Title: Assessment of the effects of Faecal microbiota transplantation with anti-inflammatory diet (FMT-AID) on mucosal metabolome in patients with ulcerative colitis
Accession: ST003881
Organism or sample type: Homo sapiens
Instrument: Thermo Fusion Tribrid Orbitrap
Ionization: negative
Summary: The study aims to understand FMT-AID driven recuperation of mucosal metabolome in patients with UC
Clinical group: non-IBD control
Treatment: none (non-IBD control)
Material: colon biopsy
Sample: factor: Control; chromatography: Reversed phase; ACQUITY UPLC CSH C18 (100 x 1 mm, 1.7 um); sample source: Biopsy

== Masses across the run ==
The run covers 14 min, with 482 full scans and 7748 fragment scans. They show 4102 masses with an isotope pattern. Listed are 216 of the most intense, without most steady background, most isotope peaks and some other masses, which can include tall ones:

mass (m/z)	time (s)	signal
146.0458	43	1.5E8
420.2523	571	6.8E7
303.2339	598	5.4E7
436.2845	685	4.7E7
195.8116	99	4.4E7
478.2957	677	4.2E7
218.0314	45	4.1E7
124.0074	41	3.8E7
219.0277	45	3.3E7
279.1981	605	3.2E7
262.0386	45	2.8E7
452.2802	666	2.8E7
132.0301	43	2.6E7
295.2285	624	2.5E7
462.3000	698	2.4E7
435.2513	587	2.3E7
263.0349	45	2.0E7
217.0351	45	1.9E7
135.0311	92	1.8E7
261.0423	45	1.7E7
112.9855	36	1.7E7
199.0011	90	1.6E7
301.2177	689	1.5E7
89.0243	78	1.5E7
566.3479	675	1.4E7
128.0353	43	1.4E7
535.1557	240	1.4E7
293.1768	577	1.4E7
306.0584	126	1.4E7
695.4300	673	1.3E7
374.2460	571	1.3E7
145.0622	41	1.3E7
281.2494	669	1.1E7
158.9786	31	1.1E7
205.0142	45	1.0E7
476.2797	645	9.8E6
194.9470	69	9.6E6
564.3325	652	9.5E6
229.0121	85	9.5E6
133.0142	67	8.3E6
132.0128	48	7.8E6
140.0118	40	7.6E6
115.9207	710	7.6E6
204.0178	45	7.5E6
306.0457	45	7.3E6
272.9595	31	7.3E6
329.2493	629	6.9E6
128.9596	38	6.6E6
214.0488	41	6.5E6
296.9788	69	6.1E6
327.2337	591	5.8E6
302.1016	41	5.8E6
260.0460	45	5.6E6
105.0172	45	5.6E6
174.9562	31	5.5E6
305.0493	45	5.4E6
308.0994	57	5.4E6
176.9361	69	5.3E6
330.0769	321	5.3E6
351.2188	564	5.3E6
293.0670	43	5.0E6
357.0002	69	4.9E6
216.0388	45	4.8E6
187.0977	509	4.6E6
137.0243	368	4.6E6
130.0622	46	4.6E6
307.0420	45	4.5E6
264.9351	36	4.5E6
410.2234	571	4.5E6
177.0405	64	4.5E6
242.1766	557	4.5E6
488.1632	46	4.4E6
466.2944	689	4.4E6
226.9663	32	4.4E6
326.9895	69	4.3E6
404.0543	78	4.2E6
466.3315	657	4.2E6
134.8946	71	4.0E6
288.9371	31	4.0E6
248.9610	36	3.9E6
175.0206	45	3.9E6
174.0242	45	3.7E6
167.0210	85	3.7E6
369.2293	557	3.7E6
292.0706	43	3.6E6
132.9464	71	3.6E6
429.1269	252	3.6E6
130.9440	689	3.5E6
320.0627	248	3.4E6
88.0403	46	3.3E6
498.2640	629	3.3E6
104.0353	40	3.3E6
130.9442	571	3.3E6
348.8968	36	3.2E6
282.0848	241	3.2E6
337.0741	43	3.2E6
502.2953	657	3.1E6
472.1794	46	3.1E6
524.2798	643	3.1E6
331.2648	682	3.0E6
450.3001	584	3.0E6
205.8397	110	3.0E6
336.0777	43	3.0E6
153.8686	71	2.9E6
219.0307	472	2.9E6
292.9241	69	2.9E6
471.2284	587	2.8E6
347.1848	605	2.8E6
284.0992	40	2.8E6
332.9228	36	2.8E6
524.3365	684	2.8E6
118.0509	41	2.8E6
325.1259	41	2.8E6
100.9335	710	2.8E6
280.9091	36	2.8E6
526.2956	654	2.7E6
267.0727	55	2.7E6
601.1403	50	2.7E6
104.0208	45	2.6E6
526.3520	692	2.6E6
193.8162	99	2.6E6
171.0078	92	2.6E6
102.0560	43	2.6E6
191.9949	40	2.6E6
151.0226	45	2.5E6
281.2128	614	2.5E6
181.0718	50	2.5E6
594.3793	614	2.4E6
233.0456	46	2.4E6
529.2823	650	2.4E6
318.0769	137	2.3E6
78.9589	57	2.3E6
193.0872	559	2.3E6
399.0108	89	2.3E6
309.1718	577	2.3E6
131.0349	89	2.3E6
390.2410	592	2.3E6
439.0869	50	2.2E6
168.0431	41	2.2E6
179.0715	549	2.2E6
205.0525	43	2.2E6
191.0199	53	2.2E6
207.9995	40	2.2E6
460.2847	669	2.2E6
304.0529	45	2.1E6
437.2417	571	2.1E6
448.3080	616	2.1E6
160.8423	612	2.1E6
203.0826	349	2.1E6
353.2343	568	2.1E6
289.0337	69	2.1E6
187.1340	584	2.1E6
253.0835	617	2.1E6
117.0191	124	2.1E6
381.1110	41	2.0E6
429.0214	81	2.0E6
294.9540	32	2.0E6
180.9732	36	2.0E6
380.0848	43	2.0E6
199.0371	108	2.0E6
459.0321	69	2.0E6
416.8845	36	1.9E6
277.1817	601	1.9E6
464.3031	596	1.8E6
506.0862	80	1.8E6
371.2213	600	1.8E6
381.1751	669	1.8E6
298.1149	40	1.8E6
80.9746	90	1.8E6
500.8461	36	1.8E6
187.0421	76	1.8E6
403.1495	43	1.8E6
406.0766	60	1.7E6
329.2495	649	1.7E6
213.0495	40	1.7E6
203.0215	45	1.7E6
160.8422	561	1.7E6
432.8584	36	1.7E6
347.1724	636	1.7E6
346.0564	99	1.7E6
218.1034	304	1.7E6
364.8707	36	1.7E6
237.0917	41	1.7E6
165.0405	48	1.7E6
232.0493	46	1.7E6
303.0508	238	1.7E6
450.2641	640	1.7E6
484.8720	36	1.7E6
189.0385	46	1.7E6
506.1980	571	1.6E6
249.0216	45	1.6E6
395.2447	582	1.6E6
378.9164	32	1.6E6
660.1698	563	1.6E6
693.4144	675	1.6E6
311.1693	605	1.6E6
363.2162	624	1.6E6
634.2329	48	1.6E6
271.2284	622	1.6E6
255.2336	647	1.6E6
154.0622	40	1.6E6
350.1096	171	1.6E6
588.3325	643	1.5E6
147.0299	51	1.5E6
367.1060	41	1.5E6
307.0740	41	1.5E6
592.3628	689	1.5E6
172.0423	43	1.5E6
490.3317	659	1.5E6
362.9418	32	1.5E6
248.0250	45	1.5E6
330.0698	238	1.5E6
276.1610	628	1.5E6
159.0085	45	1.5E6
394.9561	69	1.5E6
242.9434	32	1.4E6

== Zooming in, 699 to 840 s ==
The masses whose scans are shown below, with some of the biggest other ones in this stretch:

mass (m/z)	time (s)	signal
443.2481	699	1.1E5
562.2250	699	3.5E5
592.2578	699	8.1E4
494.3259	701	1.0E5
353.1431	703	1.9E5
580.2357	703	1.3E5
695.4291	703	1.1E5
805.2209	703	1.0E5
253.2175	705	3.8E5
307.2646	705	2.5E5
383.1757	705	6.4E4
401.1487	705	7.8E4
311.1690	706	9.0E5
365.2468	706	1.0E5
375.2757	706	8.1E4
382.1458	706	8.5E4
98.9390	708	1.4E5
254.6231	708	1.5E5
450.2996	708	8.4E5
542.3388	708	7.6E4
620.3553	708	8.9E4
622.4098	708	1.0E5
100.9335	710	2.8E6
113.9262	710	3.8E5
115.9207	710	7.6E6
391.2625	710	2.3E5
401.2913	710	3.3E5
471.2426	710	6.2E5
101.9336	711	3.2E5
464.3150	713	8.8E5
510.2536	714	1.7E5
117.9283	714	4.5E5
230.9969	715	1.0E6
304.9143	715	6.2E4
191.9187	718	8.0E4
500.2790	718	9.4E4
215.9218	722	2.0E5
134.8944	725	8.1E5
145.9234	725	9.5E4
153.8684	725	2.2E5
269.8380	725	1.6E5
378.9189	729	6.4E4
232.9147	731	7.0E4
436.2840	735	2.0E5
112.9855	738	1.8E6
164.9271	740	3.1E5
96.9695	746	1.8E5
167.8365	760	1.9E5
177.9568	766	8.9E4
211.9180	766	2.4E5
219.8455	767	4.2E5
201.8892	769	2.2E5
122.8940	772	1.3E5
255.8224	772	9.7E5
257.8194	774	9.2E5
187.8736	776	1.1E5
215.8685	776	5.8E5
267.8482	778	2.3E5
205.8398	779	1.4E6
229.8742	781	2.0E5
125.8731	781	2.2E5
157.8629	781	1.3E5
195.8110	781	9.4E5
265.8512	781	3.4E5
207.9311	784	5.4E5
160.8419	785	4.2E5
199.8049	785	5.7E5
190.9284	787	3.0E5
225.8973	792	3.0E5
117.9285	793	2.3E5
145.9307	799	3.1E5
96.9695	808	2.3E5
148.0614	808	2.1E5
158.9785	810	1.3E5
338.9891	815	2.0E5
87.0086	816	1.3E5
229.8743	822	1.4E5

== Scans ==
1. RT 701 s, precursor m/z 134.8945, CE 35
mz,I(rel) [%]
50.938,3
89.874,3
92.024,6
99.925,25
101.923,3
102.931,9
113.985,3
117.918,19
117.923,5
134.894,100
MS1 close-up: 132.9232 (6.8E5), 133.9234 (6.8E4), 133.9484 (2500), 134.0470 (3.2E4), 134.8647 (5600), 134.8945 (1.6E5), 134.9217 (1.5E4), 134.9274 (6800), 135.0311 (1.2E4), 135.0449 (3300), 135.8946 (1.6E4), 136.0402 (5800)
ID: Reads as inorganic or metal-containing ion.

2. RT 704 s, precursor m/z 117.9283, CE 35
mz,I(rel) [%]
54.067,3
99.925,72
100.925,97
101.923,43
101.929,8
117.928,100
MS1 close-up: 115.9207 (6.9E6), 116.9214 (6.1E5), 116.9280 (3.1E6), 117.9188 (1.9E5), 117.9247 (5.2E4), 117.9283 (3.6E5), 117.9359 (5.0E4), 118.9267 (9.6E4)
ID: Reads as inorganic or metal-containing ion. A better scan would help confirm this.

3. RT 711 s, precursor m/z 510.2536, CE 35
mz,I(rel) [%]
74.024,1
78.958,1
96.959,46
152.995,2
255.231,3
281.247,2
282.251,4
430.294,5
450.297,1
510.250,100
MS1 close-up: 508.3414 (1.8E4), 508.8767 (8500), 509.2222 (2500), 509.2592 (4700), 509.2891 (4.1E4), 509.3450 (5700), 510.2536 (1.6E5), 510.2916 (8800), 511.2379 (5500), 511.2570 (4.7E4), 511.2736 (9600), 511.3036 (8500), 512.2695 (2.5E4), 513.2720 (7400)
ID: C26H40NO7S-; most likely C26H41NO7S as [M-H]-. No structure assigned.
Chance of each structure for C26H41NO7S [M-H]-: CC(CCC(=O)NCC(=O)O)C1CCC2C3CC=C4CC(OS(=O)(=O)O)CCC4(C)C3CCC12C (0.49); other (0.51)
Annotated peaks: 96.959 HO4S-; 255.231 C16H31O2-; 281.247 C18H33O2-; 430.294 C26H40NO4-; 510.250 C26H40NO7S- (precursor)

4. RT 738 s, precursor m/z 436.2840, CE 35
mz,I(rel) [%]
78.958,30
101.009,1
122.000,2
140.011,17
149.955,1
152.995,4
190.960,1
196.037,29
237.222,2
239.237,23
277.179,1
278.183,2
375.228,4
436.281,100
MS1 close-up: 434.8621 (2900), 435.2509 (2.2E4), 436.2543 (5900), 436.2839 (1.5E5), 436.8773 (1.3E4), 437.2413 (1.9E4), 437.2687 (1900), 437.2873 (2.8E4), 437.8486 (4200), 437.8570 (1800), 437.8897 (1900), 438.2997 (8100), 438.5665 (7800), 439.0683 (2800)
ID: Composition C21H43NO6P-; not identified further.
Annotated peaks: 78.958 O3P-; 122.000 C2H5NO3P-; 140.011 C2H7NO4P-; 152.995 C3H6O5P-; 196.037 C5H11NO5P-; 237.222 C16H29O-; 239.237 C16H31O-; 375.228 C19H36O5P-; 436.281 C21H43NO6P- (precursor)

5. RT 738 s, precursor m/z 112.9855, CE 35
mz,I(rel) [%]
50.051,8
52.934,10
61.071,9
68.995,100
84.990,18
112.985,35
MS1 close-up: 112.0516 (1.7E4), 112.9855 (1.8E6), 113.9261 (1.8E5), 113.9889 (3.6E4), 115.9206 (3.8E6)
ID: C2F3O2-; most likely C2HF3O2 as [M-H]-. No structure assigned. Class: Carboxylic acids and derivatives.
Chance of each structure for C2HF3O2 [M-H]-: Trifluoroacetic acid, O=C(O)C(F)(F)F (0.48); 2,2-difluoro-2-hydroxyacetyl fluoride, O=C(F)C(O)(F)F (0.21); other (0.31)
Annotated peaks: 68.995 CF3-; 84.990 CF3O-; 112.985 C2F3O2- (precursor)

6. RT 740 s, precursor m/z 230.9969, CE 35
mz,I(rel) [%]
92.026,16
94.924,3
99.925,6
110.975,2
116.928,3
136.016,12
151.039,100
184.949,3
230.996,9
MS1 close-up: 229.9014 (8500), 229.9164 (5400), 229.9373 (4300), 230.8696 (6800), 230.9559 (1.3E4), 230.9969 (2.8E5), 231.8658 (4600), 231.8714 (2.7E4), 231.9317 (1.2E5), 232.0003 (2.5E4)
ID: C8H7O6S-; most likely C8H8O6S as [M-H]-. No structure assigned.
Chance of each structure for C8H8O6S [M-H]-: methyl-4-hydroxybenzoate O-sulfate, COC(=O)c1ccc(OS(=O)(=O)O)cc1 (0.49); Vanillin-4-sulfate, COc1cc(C=O)ccc1OS(=O)(=O)O (0.04); COC(=O)c1cccc(OS(=O)(=O)O)c1 (in silico) (0.03); other (0.44)
Annotated peaks: 92.026 C6H4O-•; 136.016 C7H4O3-•; 151.039 C8H7O3-; 230.996 C8H7O6S- (precursor)

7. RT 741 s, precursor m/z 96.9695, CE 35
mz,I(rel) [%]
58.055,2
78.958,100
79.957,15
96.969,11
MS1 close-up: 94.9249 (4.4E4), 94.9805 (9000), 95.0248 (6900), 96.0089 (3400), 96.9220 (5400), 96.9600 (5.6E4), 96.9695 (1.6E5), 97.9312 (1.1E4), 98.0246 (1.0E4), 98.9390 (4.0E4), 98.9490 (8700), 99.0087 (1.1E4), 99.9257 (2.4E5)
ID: Composition H2O4P-; not identified further. Possibly formed in the source.
Annotated peaks: 78.958 O3P-; 96.969 H2O4P- (precursor)

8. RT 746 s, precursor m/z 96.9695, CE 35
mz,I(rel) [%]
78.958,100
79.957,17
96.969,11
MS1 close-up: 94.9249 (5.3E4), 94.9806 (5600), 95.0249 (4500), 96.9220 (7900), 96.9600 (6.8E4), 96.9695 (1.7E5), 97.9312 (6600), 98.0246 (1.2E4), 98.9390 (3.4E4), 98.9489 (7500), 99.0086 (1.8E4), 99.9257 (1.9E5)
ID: Composition H2O4P-; not identified further. Possibly formed in the source.
Annotated peaks: 78.958 O3P-; 96.969 H2O4P- (precursor)

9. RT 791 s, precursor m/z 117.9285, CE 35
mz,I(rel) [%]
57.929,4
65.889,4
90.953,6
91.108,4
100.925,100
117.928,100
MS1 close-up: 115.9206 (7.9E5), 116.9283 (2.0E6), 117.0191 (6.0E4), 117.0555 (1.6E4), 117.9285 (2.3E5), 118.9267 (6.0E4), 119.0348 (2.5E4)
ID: Reads as inorganic or metal-containing ion.

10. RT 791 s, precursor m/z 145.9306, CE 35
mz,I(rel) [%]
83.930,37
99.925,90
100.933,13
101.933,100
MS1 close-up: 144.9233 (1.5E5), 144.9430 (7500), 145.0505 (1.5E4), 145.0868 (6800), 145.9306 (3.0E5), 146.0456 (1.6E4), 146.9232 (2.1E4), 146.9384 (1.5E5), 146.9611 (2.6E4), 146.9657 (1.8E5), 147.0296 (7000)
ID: Reads as inorganic or metal-containing ion.

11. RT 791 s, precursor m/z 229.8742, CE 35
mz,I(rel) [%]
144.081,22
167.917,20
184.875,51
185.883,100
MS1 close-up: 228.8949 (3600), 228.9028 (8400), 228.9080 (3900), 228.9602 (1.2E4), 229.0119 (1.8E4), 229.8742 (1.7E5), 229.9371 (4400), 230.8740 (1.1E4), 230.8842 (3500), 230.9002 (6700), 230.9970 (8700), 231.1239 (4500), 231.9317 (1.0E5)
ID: Reads as inorganic or metal-containing ion.

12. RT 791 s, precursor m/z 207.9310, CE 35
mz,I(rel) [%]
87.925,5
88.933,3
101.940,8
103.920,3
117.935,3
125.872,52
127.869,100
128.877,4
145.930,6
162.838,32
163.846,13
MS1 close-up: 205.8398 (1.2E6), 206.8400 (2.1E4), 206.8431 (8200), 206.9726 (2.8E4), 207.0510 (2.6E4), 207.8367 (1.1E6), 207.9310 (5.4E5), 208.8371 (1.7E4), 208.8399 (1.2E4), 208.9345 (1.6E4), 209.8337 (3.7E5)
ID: Reads as inorganic or metal-containing ion. The spectrum may be mixed.

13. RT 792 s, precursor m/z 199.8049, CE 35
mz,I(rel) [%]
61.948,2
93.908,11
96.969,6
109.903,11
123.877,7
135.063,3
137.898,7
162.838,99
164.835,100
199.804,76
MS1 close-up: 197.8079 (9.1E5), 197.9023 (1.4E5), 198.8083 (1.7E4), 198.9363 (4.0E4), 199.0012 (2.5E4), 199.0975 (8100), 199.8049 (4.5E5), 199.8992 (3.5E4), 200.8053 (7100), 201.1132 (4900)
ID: Reads as inorganic or metal-containing ion.

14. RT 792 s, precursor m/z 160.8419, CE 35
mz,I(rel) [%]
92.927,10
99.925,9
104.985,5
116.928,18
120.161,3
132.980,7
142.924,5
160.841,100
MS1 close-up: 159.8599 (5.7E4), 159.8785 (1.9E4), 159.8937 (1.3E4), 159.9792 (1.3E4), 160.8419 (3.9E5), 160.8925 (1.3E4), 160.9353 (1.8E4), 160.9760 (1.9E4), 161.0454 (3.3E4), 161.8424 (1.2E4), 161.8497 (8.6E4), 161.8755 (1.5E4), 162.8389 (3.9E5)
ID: Reads as inorganic or metal-containing ion.

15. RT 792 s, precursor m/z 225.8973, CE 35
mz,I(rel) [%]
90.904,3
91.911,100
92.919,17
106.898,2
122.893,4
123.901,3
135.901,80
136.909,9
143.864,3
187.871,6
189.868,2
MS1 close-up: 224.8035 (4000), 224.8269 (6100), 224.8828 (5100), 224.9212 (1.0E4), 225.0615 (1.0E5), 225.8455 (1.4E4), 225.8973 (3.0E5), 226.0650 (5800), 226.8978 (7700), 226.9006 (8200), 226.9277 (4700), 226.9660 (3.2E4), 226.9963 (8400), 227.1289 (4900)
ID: Reads as inorganic or metal-containing ion.

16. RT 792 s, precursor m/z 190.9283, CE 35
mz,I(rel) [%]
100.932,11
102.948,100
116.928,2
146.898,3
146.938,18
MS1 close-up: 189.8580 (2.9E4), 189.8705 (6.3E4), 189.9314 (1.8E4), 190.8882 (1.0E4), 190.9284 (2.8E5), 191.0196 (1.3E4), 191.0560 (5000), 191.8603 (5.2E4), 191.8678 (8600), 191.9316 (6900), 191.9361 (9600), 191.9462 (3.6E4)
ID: Reads as inorganic or metal-containing ion.

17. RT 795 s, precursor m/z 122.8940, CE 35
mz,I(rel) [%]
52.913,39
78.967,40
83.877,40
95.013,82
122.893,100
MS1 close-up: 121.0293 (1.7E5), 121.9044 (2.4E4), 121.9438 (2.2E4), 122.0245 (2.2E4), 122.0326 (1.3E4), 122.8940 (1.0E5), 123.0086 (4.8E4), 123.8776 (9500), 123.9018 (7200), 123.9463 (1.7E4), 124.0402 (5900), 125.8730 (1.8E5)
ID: Reads as inorganic or metal-containing ion.

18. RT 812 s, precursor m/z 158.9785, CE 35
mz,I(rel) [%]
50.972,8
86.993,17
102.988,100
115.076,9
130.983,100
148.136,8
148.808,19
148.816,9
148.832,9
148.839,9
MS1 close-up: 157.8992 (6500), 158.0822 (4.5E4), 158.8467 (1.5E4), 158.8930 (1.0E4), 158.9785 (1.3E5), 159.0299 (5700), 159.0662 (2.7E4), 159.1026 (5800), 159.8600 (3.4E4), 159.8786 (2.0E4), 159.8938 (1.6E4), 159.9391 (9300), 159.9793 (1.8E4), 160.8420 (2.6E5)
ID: Likely magnesium adduct ion: MgC3H3O6-.

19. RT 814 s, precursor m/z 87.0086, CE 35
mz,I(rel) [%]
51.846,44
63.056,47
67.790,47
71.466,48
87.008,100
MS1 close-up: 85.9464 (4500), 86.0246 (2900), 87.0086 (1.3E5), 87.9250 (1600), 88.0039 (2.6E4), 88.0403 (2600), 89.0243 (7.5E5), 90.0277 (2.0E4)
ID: Tentative composition C3H3O3-. Possibly formed in the source. Much of the strong signal is not assigned to this ion.

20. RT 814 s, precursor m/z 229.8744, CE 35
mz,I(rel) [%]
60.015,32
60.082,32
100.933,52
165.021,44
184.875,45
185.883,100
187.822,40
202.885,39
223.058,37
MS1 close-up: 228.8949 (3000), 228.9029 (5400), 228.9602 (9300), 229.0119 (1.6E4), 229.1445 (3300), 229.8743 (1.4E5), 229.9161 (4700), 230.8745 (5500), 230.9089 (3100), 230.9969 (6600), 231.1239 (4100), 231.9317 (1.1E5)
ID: Reads as inorganic or metal-containing ion.

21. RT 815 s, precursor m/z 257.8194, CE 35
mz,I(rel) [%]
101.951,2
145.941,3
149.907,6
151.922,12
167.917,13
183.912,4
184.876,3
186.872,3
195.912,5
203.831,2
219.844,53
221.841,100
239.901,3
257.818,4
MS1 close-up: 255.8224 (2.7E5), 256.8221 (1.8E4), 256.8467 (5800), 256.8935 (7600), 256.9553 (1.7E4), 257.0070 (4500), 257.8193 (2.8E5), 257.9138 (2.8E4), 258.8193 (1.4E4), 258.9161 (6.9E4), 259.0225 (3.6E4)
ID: Reads as inorganic or metal-containing ion.

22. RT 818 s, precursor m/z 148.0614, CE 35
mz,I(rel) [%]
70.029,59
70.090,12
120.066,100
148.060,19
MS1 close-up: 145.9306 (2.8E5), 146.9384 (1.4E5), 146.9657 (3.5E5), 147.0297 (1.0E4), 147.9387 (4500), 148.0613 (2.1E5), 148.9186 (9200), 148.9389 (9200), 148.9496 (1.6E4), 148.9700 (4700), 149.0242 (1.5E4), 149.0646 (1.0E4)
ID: Tentative composition C5H10NO4-.
Annotated peaks: 70.029 C3H4NO-; 120.066 C4H10NO3-; 148.060 C5H10NO4- (precursor)

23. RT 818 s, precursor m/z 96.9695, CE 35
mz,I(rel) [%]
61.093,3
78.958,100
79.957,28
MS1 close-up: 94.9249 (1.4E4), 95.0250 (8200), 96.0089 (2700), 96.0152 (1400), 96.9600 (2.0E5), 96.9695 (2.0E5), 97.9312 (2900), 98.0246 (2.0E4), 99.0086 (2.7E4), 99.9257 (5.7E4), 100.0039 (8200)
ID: Composition H2O4P-; not identified further. Possibly formed in the source.
Annotated peaks: 78.958 O3P-

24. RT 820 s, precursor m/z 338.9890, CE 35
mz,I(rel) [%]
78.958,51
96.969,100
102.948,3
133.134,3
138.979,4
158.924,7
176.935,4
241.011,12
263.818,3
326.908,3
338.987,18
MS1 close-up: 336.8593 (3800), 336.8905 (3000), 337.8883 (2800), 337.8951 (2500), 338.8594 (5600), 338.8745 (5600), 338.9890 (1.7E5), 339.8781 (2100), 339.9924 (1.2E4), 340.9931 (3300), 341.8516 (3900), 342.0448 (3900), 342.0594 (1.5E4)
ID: C6H13O12P2-; most likely C6H14O12P2 as [M-H]-. No structure assigned. Class: Organooxygen compounds.
Annotated peaks: 78.958 O3P-; 96.969 H2O4P-; 241.011 C6H10O8P-; 338.987 C6H13O12P2- (precursor)

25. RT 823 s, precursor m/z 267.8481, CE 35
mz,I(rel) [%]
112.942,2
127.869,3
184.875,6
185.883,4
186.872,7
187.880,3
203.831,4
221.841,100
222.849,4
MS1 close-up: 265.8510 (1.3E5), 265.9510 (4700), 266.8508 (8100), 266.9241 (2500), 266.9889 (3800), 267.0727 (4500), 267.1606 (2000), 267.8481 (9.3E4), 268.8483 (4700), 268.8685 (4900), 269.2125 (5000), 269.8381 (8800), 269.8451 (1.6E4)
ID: Reads as inorganic or metal-containing ion.

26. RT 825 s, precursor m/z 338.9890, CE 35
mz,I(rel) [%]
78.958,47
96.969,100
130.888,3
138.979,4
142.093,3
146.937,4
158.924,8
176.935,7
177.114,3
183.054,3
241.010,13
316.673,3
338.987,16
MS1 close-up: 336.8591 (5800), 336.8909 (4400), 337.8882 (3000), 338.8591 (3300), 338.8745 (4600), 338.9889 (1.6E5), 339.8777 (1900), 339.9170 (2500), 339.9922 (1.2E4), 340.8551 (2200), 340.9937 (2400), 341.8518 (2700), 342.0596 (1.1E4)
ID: C6H13O12P2-; most likely C6H14O12P2 as [M-H]-. No structure assigned.
Annotated peaks: 78.958 O3P-; 96.969 H2O4P-; 241.010 C6H10O8P-; 338.987 C6H13O12P2- (precursor)

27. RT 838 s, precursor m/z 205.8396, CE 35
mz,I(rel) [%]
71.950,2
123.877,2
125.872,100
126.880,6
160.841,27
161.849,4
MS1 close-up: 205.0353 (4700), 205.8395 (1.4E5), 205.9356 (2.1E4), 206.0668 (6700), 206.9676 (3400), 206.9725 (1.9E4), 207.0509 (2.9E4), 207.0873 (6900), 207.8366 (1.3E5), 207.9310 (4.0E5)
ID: Reads as inorganic or metal-containing ion.

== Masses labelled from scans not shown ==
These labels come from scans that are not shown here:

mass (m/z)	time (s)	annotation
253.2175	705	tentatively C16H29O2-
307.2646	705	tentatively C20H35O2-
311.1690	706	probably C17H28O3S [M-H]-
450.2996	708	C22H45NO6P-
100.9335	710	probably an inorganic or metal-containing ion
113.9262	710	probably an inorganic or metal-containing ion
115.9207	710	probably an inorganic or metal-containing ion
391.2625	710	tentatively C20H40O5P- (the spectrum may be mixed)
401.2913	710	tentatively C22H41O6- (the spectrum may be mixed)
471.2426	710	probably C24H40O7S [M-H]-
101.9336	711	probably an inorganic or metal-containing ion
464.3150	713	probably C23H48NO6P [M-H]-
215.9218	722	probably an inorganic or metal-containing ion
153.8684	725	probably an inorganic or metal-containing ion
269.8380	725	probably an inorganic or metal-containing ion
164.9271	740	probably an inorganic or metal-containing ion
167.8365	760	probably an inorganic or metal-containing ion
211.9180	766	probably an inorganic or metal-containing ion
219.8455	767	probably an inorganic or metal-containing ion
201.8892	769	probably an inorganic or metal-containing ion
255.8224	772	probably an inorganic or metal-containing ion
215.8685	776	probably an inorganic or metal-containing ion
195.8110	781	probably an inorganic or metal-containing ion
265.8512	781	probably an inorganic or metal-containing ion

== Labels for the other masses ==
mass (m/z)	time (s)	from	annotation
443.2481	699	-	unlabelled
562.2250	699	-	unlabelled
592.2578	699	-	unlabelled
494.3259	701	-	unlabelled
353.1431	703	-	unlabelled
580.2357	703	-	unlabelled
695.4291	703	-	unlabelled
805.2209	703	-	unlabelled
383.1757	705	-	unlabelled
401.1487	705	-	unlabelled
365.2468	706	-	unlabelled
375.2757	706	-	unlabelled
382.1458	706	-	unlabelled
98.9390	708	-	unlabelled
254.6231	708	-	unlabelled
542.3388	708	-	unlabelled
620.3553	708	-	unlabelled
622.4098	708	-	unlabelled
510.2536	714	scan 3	probably C26H41NO7S [M-H]-
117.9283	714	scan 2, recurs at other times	probably an inorganic or metal-containing ion (perhaps background, or a peak's tail)
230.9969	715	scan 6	probably C8H8O6S [M-H]-
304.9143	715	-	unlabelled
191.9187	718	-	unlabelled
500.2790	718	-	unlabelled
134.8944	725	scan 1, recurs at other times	probably an inorganic or metal-containing ion (perhaps background, or a peak's tail)
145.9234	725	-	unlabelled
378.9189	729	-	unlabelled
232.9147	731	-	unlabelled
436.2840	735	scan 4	C21H43NO6P-
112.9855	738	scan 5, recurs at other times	probably C2HF3O2 [M-H]- (perhaps background, or a peak's tail)
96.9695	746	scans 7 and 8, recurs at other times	probably H2O4P- (perhaps background, or a peak's tail)
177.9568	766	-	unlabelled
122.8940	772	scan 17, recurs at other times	probably an inorganic or metal-containing ion (perhaps background, or a peak's tail)
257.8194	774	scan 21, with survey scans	probably an isotope peak of 255.8224
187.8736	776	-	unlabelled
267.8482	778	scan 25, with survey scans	probably an isotope peak of 265.8512
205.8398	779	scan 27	probably an inorganic or metal-containing ion
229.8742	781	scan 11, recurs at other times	probably an inorganic or metal-containing ion (perhaps background, or a peak's tail)
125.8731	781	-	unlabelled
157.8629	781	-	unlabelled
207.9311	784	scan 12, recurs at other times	probably an inorganic or metal-containing ion (perhaps background, or a peak's tail)
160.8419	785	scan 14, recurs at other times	probably an inorganic or metal-containing ion (perhaps background, or a peak's tail)
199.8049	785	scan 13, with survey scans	probably an isotope peak of 197.8080
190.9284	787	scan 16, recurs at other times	probably an inorganic or metal-containing ion (perhaps background, or a peak's tail)
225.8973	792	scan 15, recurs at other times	probably an inorganic or metal-containing ion (perhaps background, or a peak's tail)
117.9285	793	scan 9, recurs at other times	probably an inorganic or metal-containing ion (perhaps background, or a peak's tail)
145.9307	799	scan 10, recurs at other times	probably an inorganic or metal-containing ion (perhaps background, or a peak's tail)
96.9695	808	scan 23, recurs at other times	probably H2O4P- (perhaps background, or a peak's tail)
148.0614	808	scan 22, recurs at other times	tentatively C5H10NO4- (perhaps background, or a peak's tail)
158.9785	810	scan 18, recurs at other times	probably a magnesium adduct ion (perhaps background, or a peak's tail)
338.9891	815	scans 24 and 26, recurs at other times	probably C6H14O12P2 [M-H]- (perhaps background, or a peak's tail)
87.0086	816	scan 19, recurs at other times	tentatively C3H3O3- (the spectrum may be mixed) (perhaps background, or a peak's tail)
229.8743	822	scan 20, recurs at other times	probably an inorganic or metal-containing ion (perhaps background, or a peak's tail)